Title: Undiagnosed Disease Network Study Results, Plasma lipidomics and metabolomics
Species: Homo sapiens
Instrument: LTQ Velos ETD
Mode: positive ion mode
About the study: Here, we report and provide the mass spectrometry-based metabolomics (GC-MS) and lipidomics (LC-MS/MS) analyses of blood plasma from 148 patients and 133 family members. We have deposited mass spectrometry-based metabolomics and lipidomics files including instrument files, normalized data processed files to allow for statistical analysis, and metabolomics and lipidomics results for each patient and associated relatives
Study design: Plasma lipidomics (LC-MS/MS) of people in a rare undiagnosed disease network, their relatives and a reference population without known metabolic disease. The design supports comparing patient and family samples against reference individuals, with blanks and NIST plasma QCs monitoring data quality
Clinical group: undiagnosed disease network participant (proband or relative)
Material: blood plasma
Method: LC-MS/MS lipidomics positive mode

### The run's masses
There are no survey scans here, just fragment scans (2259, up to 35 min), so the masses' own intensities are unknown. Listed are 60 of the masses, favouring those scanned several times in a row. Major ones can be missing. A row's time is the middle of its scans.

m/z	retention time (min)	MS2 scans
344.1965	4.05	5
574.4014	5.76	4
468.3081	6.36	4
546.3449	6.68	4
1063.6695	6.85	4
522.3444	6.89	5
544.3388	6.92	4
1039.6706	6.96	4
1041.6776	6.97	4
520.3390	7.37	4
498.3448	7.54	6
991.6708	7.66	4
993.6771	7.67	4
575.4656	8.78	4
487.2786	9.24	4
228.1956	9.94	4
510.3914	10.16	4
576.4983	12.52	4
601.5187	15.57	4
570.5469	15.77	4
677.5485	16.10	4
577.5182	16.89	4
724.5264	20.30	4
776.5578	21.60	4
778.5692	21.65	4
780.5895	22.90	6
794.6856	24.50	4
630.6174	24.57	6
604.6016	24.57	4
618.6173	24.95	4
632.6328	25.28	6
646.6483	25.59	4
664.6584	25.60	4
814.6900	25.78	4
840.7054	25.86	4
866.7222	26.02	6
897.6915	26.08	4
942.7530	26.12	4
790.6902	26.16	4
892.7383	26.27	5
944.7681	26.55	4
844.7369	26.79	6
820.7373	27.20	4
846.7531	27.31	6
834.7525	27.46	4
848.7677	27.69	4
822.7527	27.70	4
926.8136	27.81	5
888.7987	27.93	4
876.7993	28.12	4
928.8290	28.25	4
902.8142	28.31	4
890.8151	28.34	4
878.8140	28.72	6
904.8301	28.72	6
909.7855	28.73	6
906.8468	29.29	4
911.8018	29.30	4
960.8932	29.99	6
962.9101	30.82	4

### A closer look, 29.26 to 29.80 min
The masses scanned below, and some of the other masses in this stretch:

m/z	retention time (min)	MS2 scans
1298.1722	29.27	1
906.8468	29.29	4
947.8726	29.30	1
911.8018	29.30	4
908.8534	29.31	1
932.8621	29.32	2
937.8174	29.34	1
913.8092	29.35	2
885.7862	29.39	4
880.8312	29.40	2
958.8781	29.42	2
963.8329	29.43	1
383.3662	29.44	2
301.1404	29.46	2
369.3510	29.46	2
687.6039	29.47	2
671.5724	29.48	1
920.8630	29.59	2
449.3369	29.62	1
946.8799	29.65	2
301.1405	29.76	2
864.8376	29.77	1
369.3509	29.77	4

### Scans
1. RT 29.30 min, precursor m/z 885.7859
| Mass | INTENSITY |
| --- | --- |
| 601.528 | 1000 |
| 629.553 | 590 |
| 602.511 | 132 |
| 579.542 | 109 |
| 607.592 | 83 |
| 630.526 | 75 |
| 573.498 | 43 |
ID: Ion formula probably C57H105O6+. A better scan would help confirm this.

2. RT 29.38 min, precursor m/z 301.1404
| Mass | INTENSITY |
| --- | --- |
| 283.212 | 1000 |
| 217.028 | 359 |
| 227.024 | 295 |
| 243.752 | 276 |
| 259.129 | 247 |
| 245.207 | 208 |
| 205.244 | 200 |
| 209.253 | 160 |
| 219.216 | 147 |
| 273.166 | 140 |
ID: Ion formula probably C16H22NaO4+. A better scan would help confirm this.

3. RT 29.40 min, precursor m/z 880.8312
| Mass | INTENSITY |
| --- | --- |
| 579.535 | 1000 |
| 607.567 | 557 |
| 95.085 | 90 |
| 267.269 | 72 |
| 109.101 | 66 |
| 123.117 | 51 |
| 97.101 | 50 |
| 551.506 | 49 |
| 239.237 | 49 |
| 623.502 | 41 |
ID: [M+NH4]+ of TG 52:0, C55H106O6 (rule-based lipid annotation).
Assigned peaks: 95.085 C7H11+ | 97.101 C7H13+ | 109.101 C8H13+ | 123.117 C9H15+ | 239.237 C16H31O+ | 267.269 C18H35O+ | 579.535 C37H71O4+ | 607.567 C39H75O4+

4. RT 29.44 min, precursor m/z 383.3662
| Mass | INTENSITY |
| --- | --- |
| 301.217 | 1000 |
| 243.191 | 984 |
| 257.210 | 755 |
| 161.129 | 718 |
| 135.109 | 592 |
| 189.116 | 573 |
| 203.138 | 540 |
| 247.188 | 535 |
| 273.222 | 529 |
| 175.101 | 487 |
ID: The ion is C28H47+. A better scan would help confirm this. Some main peaks are unassigned, so the spectrum may be mixed.

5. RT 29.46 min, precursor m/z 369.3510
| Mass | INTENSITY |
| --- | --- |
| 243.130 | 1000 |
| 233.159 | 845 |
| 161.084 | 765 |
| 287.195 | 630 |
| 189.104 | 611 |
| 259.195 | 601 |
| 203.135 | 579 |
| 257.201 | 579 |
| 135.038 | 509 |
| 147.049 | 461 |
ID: The ion is C27H45+. A better scan would help confirm this. Some main peaks are unassigned, so the spectrum may be mixed.

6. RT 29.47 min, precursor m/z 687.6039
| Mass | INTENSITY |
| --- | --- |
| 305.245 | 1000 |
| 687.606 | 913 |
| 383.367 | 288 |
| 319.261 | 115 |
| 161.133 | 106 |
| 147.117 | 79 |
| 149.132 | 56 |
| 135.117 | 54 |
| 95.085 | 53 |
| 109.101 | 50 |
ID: Likely SE 28:1/18:1, CCCCCCCCC=CCCCCCCCC(=O)OC1CCC2(C)C(=CCC3C2CCC2(C)C(C(C)CCC(C)C(C)C)CCC32)C1 or a close isomer (C46H80O2, [M+Na]+). Confidence 0.80.
Candidates for C46H80O2 [M+Na]+, with the chance of each: SE 28:1/18:1, CCCCCCCCC=CCCCCCCCC(=O)OC1CCC2(C)C(=CCC3C2CCC2(C)C(C(C)CCC(C)C(C)C)CCC32)C1 (30%) | CCCCCCCCC=CCCCCCCCC(=O)OC1CCC2(C)C(=CCC3C2CCC2(C)C(C(C)CCCC(C)CC)CCC32)C1 (3%) | not listed (67%)
Assigned peaks: 95.085 C7H11+ | 109.101 C8H13+ | 135.117 C10H15+ | 147.117 C11H15+ | 149.132 C11H17+ | 161.133 C12H17+ | 305.245 C18H34NaO2+ | 319.261 C19H36NaO2+ | 383.367 C28H47+ | 687.606 precursor

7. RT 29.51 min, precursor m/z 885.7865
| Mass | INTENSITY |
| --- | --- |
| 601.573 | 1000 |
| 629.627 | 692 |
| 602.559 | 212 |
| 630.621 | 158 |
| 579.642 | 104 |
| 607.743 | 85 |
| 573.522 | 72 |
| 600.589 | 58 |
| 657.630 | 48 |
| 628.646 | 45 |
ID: Comes out with scan 3, and the two masses fit one molecule, C55H106O6, as [M+NH4]+ there and [M+Na]+ here. That would make the ion C55H106NaO6+.

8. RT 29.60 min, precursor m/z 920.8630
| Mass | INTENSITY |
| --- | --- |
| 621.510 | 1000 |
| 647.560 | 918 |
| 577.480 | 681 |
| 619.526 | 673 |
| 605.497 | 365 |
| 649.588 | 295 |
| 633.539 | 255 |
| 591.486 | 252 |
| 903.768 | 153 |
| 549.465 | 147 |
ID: Ion formula probably C58H114NO6+. Some main peaks are unassigned, so the spectrum may be mixed.

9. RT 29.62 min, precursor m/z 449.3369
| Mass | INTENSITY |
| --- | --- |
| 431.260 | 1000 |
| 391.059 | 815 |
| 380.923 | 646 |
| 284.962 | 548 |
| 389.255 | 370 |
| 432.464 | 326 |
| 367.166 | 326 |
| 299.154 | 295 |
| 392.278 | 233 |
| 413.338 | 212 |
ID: Ion formula probably C26H45N2O4+. A better scan would help confirm this. Some main peaks are unassigned, so the spectrum may be mixed.

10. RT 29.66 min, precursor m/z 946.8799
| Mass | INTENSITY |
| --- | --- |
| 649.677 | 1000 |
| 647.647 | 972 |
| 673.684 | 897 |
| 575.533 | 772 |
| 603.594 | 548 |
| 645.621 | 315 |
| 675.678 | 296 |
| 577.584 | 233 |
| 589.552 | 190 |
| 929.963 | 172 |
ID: The ion is C60H116NO6+. A better scan would help confirm this.

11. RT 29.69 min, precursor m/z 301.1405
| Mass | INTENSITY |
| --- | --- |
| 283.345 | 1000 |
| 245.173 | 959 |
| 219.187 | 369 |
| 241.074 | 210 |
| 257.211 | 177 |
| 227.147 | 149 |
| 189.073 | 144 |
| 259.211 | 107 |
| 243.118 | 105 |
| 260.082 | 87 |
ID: Ion formula probably C16H22NaO4+. A better scan would help confirm this.

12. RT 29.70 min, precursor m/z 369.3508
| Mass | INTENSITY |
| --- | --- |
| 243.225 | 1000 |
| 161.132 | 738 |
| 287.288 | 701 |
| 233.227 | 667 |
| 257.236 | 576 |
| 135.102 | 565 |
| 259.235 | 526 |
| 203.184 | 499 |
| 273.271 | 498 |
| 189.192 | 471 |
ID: The ion is C27H45+. A better scan would help confirm this. Some main peaks are unassigned, so the spectrum may be mixed.

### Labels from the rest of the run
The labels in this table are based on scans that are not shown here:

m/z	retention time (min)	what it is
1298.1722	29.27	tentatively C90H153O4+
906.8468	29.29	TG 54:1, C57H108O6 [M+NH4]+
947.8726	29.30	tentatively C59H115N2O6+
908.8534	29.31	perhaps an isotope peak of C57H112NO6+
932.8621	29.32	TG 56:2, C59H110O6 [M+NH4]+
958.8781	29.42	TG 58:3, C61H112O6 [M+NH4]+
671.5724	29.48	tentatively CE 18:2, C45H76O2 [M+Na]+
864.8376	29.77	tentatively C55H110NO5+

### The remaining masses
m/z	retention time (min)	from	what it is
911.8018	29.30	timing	probably [M+Na]+ of the molecule that gives 906.8468 (TG 54:1)
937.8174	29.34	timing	probably [M+Na]+ of the molecule that gives 932.8621 (TG 56:2)
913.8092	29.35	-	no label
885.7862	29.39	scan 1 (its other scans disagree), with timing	tentatively C57H105O6+, though it may just be [M+Na]+ of the molecule that gives 880.8312 (TG 52:0)
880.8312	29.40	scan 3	TG 52:0, C55H106O6 [M+NH4]+
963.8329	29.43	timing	probably [M+Na]+ of the molecule that gives 958.8781 (TG 58:3)
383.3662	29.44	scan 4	probably C28H47+ (the spectrum may be mixed)
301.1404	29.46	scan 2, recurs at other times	tentatively C16H22NaO4+ (perhaps background, or a peak's tail)
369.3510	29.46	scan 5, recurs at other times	probably C27H45+ (the spectrum may be mixed) (perhaps background, or a peak's tail)
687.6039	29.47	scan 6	likely SE 28:1/18:1 or an isomer, C46H80O2 [M+Na]+
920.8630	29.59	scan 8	tentatively C58H114NO6+ (the spectrum may be mixed)
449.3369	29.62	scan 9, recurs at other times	tentatively C26H45N2O4+ (the spectrum may be mixed) (perhaps background, or a peak's tail)
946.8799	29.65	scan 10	probably C60H116NO6+
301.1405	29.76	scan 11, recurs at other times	tentatively C16H22NaO4+ (perhaps background, or a peak's tail)
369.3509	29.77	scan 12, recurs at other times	probably C27H45+ (the spectrum may be mixed) (perhaps background, or a peak's tail)

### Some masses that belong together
- At 29.29 min, 2 masses probably come from one molecule, TG 54:1 (C57H108O6): 906.8468 [M+NH4]+ and 911.8018 [M+Na]+.
- At 29.32 min, 2 masses probably come from one molecule, TG 56:2 (C59H110O6): 932.8621 [M+NH4]+ and 937.8174 [M+Na]+.
- At 29.42 min, 2 masses probably come from one molecule, TG 58:3 (C61H112O6): 958.8781 [M+NH4]+ and 963.8329 [M+Na]+.